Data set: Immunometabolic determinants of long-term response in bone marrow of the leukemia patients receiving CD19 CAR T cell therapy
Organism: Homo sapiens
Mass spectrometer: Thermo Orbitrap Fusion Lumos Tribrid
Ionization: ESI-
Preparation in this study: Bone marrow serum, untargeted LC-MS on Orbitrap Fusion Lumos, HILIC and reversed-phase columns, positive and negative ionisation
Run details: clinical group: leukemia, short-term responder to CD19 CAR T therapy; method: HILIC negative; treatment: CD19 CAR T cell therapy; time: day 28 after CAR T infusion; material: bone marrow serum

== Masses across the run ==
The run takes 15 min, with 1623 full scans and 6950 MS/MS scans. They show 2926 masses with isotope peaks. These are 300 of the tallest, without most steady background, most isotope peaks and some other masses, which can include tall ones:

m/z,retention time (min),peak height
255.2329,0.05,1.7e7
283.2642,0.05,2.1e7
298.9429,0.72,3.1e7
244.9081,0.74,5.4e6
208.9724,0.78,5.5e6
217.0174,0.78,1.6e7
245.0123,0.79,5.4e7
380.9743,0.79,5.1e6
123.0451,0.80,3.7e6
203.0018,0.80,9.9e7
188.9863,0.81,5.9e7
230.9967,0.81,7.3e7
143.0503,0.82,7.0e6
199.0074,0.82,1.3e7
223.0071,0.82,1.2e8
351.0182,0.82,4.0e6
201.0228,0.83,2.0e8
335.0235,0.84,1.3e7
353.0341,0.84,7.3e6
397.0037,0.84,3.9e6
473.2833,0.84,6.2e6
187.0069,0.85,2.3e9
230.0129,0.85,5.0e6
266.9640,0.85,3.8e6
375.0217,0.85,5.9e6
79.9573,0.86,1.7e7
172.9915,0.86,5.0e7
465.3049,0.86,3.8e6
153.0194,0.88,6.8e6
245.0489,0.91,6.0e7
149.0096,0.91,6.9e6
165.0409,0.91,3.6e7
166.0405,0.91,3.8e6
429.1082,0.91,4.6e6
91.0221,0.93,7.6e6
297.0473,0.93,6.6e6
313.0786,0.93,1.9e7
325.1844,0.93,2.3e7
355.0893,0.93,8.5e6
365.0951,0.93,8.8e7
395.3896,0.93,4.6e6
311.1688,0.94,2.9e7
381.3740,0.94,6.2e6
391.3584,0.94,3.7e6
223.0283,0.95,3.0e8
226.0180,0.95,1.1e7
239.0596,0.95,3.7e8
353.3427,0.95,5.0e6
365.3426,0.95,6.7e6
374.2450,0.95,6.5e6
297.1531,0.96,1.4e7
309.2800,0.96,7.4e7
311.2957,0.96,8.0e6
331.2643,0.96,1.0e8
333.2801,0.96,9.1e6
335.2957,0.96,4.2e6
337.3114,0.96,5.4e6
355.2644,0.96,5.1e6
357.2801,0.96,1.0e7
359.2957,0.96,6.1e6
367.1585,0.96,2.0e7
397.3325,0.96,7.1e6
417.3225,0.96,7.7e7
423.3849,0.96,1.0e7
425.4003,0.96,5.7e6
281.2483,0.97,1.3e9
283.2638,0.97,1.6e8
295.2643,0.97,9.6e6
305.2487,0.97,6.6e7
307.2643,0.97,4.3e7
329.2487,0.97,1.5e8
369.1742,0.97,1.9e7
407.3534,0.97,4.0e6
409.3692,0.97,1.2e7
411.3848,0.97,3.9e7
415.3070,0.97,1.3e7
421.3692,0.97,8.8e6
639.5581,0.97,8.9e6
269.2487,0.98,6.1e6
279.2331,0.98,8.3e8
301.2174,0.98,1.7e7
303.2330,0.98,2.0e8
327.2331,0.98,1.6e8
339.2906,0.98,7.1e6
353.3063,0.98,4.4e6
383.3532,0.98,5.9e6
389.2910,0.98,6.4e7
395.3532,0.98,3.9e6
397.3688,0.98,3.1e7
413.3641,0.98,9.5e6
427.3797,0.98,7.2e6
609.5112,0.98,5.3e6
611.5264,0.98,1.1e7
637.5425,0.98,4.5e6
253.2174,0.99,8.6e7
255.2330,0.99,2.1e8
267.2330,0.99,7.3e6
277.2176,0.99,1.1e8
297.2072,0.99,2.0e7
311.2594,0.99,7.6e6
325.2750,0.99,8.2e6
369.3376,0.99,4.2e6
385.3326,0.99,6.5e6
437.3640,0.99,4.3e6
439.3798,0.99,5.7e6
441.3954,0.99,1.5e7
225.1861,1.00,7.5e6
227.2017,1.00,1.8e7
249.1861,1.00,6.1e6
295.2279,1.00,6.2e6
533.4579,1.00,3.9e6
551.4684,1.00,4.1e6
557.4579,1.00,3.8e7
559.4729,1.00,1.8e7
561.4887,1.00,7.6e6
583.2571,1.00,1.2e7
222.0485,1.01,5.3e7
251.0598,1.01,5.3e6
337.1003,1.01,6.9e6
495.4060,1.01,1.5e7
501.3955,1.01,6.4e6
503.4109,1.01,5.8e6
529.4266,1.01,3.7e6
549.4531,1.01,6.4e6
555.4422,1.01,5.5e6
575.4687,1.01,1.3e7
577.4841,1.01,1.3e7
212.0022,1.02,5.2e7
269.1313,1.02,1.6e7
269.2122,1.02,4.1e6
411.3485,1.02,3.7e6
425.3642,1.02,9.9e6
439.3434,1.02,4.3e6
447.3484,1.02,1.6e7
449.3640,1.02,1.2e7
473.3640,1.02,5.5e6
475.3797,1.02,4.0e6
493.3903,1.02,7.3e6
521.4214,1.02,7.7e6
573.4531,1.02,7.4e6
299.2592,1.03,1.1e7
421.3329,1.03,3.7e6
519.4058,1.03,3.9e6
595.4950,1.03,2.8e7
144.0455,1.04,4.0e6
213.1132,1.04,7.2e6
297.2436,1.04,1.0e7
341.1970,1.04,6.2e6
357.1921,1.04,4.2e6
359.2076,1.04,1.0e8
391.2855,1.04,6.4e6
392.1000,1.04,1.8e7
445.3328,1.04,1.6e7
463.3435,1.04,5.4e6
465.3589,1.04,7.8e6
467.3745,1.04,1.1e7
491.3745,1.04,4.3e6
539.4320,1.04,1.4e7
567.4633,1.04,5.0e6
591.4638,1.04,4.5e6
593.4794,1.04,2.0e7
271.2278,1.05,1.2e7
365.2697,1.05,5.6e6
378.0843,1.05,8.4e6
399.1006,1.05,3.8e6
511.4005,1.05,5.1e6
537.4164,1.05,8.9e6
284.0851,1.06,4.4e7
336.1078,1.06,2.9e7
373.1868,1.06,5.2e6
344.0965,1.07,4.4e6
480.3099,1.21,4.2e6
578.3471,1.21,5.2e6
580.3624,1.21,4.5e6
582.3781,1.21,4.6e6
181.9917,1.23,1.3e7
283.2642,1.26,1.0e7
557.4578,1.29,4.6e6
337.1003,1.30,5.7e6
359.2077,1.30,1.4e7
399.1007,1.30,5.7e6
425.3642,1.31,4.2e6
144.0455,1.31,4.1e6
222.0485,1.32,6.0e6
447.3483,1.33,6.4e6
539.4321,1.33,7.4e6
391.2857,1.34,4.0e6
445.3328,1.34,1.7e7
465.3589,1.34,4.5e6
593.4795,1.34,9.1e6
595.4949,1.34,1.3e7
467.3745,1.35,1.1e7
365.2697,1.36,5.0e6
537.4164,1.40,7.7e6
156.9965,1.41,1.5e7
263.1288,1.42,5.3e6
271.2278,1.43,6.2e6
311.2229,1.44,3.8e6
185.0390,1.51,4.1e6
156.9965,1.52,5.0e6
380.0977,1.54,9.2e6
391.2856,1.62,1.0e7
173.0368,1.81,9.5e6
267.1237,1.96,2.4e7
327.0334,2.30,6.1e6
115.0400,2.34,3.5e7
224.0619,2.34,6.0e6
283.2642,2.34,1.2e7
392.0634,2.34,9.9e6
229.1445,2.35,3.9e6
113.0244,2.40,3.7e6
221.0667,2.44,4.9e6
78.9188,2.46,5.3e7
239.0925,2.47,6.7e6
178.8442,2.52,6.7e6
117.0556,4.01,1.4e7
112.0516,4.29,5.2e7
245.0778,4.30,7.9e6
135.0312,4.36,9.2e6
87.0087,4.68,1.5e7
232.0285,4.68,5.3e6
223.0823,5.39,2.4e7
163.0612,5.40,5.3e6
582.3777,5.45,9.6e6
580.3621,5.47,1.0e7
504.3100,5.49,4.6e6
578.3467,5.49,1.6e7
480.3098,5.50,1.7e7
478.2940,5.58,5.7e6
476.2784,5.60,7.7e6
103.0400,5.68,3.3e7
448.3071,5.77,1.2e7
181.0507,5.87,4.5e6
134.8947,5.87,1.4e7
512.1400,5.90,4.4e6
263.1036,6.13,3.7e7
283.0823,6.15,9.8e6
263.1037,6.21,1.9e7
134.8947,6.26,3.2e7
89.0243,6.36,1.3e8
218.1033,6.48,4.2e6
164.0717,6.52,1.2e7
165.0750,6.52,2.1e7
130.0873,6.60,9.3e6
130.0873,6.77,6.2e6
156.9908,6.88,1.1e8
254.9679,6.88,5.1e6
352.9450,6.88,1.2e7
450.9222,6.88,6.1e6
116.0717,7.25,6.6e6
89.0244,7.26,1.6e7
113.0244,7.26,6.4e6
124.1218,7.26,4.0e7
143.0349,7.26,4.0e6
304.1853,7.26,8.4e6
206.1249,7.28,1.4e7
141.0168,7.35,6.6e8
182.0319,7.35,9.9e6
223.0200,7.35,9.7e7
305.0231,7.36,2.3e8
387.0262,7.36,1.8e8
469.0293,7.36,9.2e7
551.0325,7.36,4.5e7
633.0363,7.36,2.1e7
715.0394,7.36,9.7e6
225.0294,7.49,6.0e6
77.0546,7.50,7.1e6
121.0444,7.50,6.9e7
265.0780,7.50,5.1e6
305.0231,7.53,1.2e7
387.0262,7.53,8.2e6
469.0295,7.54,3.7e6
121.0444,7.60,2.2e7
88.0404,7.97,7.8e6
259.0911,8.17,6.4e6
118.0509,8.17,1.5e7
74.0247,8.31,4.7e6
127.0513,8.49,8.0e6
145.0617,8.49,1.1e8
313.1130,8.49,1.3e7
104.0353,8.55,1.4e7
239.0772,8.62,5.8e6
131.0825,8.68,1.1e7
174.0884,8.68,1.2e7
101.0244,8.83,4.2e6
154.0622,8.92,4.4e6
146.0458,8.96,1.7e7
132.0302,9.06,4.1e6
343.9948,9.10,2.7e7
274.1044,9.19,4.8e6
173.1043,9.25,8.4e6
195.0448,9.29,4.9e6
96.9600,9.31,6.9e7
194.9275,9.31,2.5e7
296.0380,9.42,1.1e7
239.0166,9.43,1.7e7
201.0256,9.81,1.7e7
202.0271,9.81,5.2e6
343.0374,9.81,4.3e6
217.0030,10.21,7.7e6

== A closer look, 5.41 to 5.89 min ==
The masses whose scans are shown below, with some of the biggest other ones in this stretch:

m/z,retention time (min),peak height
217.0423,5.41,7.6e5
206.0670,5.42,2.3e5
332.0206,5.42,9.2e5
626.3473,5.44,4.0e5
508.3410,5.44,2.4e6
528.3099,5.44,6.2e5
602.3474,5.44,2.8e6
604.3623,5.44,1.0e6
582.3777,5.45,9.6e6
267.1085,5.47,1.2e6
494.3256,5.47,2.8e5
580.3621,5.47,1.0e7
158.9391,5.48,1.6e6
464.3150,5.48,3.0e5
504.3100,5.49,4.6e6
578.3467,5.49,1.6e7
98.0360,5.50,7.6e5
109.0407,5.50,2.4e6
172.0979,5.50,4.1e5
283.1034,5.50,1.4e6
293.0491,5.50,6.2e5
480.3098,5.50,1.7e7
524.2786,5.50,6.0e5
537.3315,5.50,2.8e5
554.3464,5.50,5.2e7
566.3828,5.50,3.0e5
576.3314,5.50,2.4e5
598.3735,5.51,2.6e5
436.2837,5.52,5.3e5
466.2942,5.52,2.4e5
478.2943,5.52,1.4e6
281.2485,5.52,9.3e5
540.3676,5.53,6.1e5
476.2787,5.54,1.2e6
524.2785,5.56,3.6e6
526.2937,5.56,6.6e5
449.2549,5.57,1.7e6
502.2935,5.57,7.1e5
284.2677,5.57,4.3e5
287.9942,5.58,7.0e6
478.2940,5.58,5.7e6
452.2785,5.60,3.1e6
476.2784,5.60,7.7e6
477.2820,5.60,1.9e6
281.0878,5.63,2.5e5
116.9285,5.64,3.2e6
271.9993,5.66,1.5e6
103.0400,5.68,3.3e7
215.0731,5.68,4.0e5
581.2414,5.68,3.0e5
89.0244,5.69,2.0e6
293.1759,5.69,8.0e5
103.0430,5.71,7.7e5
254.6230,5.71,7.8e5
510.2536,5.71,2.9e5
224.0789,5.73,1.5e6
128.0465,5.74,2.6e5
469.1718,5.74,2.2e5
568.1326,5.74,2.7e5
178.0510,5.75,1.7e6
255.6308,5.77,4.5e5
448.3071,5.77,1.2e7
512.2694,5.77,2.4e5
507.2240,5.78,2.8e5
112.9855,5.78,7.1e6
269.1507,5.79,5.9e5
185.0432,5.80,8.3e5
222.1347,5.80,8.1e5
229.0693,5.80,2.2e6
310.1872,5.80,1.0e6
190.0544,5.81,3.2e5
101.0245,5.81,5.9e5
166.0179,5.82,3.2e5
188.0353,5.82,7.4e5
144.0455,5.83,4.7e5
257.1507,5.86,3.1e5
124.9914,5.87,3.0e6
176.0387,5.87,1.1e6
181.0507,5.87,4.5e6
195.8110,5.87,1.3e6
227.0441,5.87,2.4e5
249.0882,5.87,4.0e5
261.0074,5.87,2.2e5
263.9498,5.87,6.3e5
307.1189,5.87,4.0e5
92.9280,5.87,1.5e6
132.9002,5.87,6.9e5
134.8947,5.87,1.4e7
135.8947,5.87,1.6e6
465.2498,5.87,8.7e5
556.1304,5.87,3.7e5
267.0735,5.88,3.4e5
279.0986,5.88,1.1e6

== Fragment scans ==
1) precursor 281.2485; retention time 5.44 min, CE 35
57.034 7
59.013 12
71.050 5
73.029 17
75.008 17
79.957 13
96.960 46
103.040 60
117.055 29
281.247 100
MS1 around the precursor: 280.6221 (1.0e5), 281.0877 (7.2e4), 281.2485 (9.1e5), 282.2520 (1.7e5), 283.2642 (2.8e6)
Composition C18H33O2-; not identified further. May be an in-source fragment. Much of the strong signal is not assigned to this ion.

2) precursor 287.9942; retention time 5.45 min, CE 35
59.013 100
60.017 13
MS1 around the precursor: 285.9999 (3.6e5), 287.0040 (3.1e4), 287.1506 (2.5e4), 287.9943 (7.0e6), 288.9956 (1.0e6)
Fragments with one fitting formula: 59.013 C2H3O2-. Ranked ion formulas (unconfirmed): C8H8N3O5P2- 0.19.

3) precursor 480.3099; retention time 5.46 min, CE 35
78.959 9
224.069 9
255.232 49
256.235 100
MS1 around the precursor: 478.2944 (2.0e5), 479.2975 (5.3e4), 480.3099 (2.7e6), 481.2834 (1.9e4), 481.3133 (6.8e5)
Composition C23H47NO7P-; not identified further. Much of the strong signal is not assigned to this ion.

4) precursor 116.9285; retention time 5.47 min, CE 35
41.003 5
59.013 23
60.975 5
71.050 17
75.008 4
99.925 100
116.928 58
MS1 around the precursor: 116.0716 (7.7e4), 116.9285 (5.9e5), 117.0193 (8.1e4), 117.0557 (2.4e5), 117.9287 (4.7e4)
Unknown.

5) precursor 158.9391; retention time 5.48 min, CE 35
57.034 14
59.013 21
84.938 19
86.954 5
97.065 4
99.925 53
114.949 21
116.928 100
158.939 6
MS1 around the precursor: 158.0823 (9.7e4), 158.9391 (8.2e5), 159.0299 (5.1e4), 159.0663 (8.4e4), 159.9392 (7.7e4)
Reads as inorganic or metal-containing ion.

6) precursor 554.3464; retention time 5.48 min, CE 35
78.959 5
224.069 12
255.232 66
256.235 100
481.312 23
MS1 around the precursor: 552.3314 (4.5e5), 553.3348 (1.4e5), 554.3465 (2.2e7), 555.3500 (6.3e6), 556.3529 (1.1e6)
Composition C26H53NO9P-; not identified further. Much of the strong signal is not assigned to this ion.

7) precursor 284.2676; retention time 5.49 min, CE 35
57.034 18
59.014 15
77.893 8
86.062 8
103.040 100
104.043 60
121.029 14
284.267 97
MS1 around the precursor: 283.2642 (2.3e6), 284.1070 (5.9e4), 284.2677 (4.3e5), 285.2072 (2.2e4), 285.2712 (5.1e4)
Composition C18H35O2-; not identified further. What was isolated is the M+1 isotope of that ion.

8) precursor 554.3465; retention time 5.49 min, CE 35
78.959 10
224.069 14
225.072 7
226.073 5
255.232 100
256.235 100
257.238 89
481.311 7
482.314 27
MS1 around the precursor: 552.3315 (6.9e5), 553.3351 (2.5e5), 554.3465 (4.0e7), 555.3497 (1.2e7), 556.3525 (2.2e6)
Composition C26H53NO9P-; not identified further. Class: Glycerophospholipids.
Peak formulas, by exact mass: m/z 78.959 O3P-; m/z 224.069 C7H15NO5P-; m/z 255.232 C16H31O2-

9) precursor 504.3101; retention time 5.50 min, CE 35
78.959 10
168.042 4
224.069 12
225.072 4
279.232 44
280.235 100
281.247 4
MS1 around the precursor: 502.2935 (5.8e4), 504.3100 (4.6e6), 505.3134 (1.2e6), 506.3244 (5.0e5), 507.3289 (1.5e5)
Likely formula C25H48NO7P ([M-H]-, ion C25H47NO7P-).

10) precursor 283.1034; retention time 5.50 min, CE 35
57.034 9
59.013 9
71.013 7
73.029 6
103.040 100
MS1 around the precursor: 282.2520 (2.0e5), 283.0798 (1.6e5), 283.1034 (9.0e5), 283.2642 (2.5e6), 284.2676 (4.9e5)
Composition C10H19O9-; not identified further.
Peak formulas, by exact mass: m/z 57.034 C3H5O-; m/z 59.013 C2H3O2-; m/z 71.013 C3H3O2-; m/z 73.029 C3H5O2-; m/z 103.040 C4H7O3-

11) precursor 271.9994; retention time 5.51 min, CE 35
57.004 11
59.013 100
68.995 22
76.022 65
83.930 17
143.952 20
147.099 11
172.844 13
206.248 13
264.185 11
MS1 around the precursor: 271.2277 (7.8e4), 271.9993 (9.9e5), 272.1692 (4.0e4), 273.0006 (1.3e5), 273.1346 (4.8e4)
Reads as salt cluster ion (C5H8NO9Na2-).

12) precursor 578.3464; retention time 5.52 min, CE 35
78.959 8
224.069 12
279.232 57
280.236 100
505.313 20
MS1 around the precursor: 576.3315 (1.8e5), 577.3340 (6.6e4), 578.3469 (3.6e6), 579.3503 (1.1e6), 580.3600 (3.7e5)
Ion formula probably C28H53NO9P-. Much of the strong signal is not assigned to this ion.

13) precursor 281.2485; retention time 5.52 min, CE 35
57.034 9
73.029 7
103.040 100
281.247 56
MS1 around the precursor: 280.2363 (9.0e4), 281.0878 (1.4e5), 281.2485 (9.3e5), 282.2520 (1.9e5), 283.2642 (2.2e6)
Ion formula probably C18H33O2-. May be an in-source fragment. Much of the strong signal is not assigned to this ion.

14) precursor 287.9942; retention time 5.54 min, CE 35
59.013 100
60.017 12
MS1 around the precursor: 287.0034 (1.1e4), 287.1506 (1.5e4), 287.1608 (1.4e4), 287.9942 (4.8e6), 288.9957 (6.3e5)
Fragments with one fitting formula: 59.013 C2H3O2-. Ranked ion formulas (unconfirmed): C8H8N3O5P2- 0.41.

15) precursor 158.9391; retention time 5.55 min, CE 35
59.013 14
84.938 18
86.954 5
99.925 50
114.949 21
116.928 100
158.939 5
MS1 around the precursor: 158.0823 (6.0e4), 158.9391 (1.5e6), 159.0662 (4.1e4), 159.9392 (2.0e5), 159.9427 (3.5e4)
Reads as inorganic or metal-containing ion.

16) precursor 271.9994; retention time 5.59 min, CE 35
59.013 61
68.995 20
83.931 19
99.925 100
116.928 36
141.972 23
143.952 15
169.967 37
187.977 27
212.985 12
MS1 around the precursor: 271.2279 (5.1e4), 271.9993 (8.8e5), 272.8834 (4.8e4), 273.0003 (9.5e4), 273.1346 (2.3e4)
Reads as inorganic or metal-containing ion.

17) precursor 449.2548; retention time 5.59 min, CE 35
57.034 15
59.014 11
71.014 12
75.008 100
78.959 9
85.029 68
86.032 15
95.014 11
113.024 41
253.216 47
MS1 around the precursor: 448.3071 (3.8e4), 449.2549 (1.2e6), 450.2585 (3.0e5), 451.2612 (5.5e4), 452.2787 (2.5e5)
Likely formula C25H38O7 ([M-H]-, ion C25H37O7-). A better scan would help confirm this.
Candidates for C25H38O7 [M-H]-, with the chance of each: 0.36 CC12C=CCC1C1CCC3CC(OC4OC(C(=O)O)C(O)C(O)C4O)CCC3(C)C1CC2; 0.64 none of these
Peak formulas, by exact mass: m/z 57.034 C3H5O-; m/z 59.014 C2H3O2-; m/z 71.014 C3H3O2-; m/z 75.008 C2H3O3-; m/z 85.029 C4H5O2-; m/z 95.014 C5H3O2-; m/z 113.024 C5H5O3-; m/z 253.216 C16H29O2-

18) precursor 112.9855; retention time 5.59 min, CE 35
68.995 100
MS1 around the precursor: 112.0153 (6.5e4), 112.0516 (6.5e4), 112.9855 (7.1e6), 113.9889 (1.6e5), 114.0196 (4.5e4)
Tentatively Trifluoroacetic acid, O=C(O)C(F)(F)F or a related isomer (C2HF3O2, [M-H]-).
Candidates for C2HF3O2 [M-H]-, with the chance of each: 0.49 Trifluoroacetic acid, O=C(O)C(F)(F)F; 0.51 none of these
Peak formulas, by exact mass: m/z 68.995 CF3- (loss of CO2)

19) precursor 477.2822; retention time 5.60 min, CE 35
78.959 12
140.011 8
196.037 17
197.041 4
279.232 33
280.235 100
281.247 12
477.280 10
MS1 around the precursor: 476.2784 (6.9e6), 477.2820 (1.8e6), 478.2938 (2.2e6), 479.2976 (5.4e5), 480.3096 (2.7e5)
Composition C23H43NO7P-; not identified further. What was isolated is the M+1 isotope of that ion.

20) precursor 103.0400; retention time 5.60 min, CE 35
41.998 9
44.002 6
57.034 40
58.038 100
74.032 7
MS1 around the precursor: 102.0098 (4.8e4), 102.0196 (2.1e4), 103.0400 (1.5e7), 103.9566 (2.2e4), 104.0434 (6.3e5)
Composition C4H7O3-; not identified further. Much of the strong signal is not assigned to this ion.

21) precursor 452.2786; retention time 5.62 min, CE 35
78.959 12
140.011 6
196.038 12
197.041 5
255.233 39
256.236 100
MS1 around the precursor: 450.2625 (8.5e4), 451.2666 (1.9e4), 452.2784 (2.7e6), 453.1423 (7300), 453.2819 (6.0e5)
Fragments are those of a lysophosphatidylethanolamine. Mass fits LPE 16:0, C21H44NO7P, as [M-H]-. The spectrum gives chain length, not branching or attachment site.
Peak formulas, by exact mass: m/z 78.959 O3P-; m/z 140.011 C2H7NO4P-; m/z 196.038 C5H11NO5P-; m/z 255.233 C16H31O2-

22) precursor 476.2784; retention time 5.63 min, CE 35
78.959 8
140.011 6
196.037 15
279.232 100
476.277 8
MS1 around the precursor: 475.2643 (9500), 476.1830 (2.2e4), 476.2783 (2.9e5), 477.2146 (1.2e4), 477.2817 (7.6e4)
[M-H]- of LPE 18:2, C23H44NO7P (rule-based lipid annotation).
Peak formulas, by exact mass: m/z 78.959 O3P-; m/z 140.011 C2H7NO4P-; m/z 196.037 C5H11NO5P-; m/z 279.232 C18H31O2-; m/z 476.277 precursor

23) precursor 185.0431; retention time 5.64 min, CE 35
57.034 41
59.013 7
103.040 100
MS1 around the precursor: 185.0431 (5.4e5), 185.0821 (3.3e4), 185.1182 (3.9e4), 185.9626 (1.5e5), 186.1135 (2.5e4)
Likely formula C6H12O5 ([M+Na-2H]-, ion C6H10NaO5-). Class: Organooxygen compounds. This ion alone may not settle the call.
Peak formulas, by exact mass: m/z 57.034 C3H5O-; m/z 59.013 C2H3O2-; m/z 103.040 C4H7O3- (loss of C2H3NaO2)

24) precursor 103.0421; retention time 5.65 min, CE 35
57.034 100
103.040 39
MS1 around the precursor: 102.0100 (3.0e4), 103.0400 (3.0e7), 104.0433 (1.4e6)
Composition C4H7O3-; not identified further.
Peak formulas, by exact mass: m/z 57.034 C3H5O- (loss of CH2O2); m/z 103.040 precursor

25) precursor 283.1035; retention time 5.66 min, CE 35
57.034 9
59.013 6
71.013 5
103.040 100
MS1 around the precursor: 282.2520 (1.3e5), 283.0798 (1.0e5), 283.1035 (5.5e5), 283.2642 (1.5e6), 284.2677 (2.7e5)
Composition C10H19O9-; not identified further.
Peak formulas, by exact mass: m/z 57.034 C3H5O-; m/z 59.013 C2H3O2-; m/z 71.013 C3H3O2-; m/z 103.040 C4H7O3-

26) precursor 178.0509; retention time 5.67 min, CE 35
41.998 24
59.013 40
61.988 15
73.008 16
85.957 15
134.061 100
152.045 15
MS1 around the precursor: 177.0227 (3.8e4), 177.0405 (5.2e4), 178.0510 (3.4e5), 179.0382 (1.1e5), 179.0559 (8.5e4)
Composition C9H8NO3-; not identified further.
Peak formulas, by exact mass: m/z 41.998 CNO-; m/z 59.013 C2H3O2-; m/z 134.061 C8H8NO- (loss of CO2)

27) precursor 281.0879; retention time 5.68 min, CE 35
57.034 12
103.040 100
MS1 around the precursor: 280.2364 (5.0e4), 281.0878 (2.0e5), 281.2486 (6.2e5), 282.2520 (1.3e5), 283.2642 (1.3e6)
Composition C10H17O9-; not identified further.
Peak formulas, by exact mass: m/z 57.034 C3H5O-; m/z 103.040 C4H7O3-

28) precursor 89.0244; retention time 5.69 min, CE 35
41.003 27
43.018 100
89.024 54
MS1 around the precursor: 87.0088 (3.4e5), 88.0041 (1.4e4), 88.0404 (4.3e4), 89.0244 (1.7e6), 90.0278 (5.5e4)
Composition C3H5O3-; not identified further.
Peak formulas, by exact mass: m/z 41.003 C2HO- (loss of CH4O2); m/z 43.018 C2H3O- (loss of CH2O2); m/z 89.024 precursor

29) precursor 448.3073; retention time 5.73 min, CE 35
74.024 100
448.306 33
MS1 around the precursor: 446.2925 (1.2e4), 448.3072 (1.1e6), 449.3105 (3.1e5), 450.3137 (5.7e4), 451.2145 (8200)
[M-H]- of C26H43NO5: Glycoursodeoxycholic acid, CC(CCC(=O)NCC(=O)O)C1CCC2C3C(O)CC4CC(O)CCC4(C)C3CCC12C, or an isomer much like it. Class: Steroids and steroid derivatives.
Peak formulas, by exact mass: m/z 74.024 C2H4NO2-; m/z 448.306 precursor

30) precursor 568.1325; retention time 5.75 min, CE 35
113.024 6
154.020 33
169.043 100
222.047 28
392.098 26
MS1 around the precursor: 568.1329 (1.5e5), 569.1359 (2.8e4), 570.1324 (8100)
Mass differences fit C6H8O6 to 392.098. Fragments with one fitting formula: 113.024 C5H5O3-.

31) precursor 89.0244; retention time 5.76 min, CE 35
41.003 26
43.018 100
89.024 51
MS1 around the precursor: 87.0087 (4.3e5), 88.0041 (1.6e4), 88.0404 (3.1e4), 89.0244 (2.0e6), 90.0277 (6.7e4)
Composition C3H5O3-; not identified further.
Peak formulas, by exact mass: m/z 41.003 C2HO- (loss of CH4O2); m/z 43.018 C2H3O- (loss of CH2O2); m/z 89.024 precursor

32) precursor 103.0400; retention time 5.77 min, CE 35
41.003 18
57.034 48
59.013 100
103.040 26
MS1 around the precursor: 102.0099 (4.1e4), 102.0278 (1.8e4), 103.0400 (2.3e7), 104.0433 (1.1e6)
Composition C4H7O3-; not identified further.
Peak formulas, by exact mass: m/z 41.003 C2HO- (loss of C2H6O2); m/z 57.034 C3H5O- (loss of CH2O2); m/z 59.013 C2H3O2- (loss of C2H4O); m/z 103.040 precursor

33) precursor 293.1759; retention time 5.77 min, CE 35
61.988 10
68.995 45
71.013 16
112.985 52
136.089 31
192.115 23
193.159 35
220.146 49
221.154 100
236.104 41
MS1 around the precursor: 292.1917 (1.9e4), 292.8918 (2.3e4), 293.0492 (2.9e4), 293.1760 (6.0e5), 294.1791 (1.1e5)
Likely formula C17H26O4 ([M-H]-, ion C17H25O4-).
Candidates for C17H26O4 [M-H]-, with the chance of each: 0.12 CC(C)(C)C1=CC(O)(CCC(=O)O)C=C(C(C)(C)C)C1=O; 0.11 2-(3,5-ditert-butyl-4-hydroxyphenoxy)propanoic acid, CC(Oc1cc(C(C)(C)C)c(O)c(C(C)(C)C)c1)C(=O)O; 0.77 none of these
Peak formulas, by exact mass: m/z 71.013 C3H3O2-; m/z 136.089 C9H12O-•; m/z 192.115 C12H16O2-•; m/z 193.159 C13H21O-; m/z 220.146 C14H20O2-•; m/z 221.154 C14H21O2- (loss of C3H4O2); m/z 236.104 C13H16O4-•

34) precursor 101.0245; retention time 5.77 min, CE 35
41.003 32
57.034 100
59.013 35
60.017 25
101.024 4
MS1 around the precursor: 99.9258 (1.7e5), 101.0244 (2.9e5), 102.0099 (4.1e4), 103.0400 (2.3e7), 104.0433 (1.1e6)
Composition C4H5O3-; not identified further. May be an in-source fragment.
Peak formulas, by exact mass: m/z 41.003 C2HO- (loss of C2H4O2); m/z 57.034 C3H5O- (loss of CO2); m/z 59.013 C2H3O2- (loss of C2H2O); m/z 101.024 precursor

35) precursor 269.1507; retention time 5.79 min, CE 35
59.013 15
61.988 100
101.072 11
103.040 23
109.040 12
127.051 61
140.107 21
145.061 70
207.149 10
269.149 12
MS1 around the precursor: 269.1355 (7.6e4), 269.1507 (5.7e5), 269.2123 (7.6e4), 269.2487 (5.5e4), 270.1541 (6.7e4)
Composition C13H21N2O4-; not identified further. Class: Carboxylic acids and derivatives.
Peak formulas, by exact mass: m/z 59.013 C2H3O2-; m/z 101.072 C4H9N2O-; m/z 103.040 C4H7O3-; m/z 109.040 C5H5N2O-; m/z 127.051 C5H7N2O2-; m/z 140.107 C8H14NO-; m/z 145.061 C5H9N2O3-; m/z 207.149 C12H19N2O- (loss of CH2O3); m/z 269.149 precursor

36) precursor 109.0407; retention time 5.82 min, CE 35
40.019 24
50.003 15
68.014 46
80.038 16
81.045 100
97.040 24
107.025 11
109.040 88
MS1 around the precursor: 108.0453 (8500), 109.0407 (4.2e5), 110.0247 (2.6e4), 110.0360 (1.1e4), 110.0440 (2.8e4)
Composition C5H5N2O-; not identified further. Class: Azoles.
Peak formulas, by exact mass: m/z 40.019 C2H2N- (loss of C3H3NO); m/z 50.003 C3N- (loss of C2H5NO); m/z 68.014 C3H2NO- (loss of C2H3N); m/z 80.038 C4H4N2-•; m/z 81.045 C4H5N2- (loss of CO); m/z 109.040 precursor

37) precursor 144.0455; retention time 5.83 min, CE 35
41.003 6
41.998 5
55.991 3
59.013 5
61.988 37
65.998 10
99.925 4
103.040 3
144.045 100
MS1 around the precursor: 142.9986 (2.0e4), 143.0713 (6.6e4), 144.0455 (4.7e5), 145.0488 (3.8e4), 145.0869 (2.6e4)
Composition C9H6NO-; not identified further.

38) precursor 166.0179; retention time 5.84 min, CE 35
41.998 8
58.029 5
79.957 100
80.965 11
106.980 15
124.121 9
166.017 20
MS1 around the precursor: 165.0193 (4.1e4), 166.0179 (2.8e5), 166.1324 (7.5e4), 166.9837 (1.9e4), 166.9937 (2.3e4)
[M-H]- of C4H9NO4S, probably N-Acetyltaurine, CC(=O)NCCS(=O)(=O)O. Class: Organic sulfonic acids and derivatives.
Candidates for C4H9NO4S [M-H]-, with the chance of each: 0.71 N-Acetyltaurine, CC(=O)NCCS(=O)(=O)O; 0.29 none of these
Peak formulas, by exact mass: m/z 41.998 CNO- cyanate; m/z 58.029 C2H4NO-; m/z 80.965 HO3S- (loss of C4H7NO); m/z 106.980 C2H3O3S- (loss of C2H5NO); m/z 166.017 precursor

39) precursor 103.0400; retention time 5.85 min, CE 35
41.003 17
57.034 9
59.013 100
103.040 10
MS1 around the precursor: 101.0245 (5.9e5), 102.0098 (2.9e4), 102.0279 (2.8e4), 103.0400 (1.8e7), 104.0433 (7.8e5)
Composition C4H7O3-; not identified further.
Peak formulas, by exact mass: m/z 41.003 C2HO- (loss of C2H6O2); m/z 57.034 C3H5O- (loss of CH2O2); m/z 59.013 C2H3O2- (loss of C2H4O); m/z 103.040 precursor

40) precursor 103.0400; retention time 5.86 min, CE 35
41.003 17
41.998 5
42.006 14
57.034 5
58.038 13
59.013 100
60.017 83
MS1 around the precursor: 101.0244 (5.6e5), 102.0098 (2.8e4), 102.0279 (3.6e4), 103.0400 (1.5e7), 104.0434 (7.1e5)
Composition C4H7O3-; not identified further.
Peak formulas, by exact mass: m/z 41.003 C2HO- (loss of C2H6O2); m/z 57.034 C3H5O- (loss of CH2O2); m/z 59.013 C2H3O2- (loss of C2H4O)

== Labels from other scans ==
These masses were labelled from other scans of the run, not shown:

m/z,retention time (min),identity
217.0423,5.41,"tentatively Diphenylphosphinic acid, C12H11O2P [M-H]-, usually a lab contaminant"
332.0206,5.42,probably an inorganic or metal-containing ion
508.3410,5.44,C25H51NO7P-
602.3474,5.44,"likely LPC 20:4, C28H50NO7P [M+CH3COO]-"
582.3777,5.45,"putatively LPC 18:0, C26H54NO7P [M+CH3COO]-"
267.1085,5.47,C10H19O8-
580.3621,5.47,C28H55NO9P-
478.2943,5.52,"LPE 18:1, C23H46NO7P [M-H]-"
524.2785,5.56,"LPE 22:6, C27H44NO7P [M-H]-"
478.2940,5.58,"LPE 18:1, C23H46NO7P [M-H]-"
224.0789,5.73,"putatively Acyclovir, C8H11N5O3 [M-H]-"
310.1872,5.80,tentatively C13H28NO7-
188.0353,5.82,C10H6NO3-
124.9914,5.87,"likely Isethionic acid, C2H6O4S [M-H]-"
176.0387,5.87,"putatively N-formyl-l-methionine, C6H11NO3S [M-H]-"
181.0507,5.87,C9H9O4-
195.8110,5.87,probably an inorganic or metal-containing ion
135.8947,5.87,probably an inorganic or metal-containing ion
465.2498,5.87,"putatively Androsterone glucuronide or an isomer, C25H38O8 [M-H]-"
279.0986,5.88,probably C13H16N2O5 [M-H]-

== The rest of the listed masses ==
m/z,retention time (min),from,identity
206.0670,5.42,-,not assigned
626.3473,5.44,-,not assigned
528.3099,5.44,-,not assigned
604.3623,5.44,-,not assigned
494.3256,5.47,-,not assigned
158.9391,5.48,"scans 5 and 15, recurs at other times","probably an inorganic or metal-containing ion (perhaps background, or a peak's tail)"
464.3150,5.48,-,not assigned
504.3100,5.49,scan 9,probably C25H48NO7P [M-H]-
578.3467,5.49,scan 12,tentatively C28H53NO9P- (the spectrum may be mixed)
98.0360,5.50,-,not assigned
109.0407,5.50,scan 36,C5H5N2O-
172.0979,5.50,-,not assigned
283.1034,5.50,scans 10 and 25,C10H19O9-
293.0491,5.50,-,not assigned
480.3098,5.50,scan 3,probably C23H47NO7P- (the spectrum may be mixed)
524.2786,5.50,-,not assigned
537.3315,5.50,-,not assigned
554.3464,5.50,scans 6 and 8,probably C26H53NO9P- (the spectrum may be mixed)
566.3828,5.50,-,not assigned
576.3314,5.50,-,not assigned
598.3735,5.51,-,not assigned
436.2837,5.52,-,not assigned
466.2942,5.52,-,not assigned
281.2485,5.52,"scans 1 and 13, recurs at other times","probably C18H33O2- (the spectrum may be mixed) (perhaps background, or a peak's tail)"
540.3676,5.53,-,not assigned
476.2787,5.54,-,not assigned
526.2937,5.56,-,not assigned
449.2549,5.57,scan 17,probably C25H38O7 [M-H]-
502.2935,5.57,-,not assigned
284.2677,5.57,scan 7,perhaps an isotope peak of C18H35O2-
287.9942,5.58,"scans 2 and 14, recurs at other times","not assigned (perhaps background, or a peak's tail)"
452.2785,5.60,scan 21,"LPE 16:0, C21H44NO7P [M-H]-"
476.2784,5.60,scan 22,"LPE 18:2, C23H44NO7P [M-H]-"
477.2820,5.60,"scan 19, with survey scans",probably an isotope peak of 476.2784
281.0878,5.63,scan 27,C10H17O9-
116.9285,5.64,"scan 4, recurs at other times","not assigned (perhaps background, or a peak's tail)"
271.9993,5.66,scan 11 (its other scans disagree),probably a salt cluster ion
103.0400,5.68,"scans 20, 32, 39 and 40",probably C4H7O3- (the spectrum may be mixed)
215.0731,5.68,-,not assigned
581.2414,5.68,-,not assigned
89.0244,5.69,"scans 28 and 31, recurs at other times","C3H5O3- (perhaps background, or a peak's tail)"
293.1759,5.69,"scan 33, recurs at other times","probably C17H26O4 [M-H]- (perhaps background, or a peak's tail)"
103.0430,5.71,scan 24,C4H7O3-
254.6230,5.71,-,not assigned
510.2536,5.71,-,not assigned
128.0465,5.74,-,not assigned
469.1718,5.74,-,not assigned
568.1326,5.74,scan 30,not assigned
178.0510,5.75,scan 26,C9H8NO3-
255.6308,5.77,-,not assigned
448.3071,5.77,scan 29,"Glycoursodeoxycholic acid or an isomer, C26H43NO5 [M-H]-"
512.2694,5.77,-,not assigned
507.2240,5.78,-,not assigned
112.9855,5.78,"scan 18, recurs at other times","tentatively Trifluoroacetic acid or an isomer, C2HF3O2 [M-H]-, usually a lab contaminant (perhaps background, or a peak's tail)"
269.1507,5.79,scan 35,C13H21N2O4-
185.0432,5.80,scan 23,probably C6H12O5 [M+Na-2H]-
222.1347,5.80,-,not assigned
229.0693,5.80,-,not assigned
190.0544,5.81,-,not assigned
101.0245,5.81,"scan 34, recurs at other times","C4H5O3- (perhaps background, or a peak's tail)"
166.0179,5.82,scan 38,"likely N-Acetyltaurine, C4H9NO4S [M-H]-"
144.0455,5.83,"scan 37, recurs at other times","probably C9H6NO- (perhaps background, or a peak's tail)"
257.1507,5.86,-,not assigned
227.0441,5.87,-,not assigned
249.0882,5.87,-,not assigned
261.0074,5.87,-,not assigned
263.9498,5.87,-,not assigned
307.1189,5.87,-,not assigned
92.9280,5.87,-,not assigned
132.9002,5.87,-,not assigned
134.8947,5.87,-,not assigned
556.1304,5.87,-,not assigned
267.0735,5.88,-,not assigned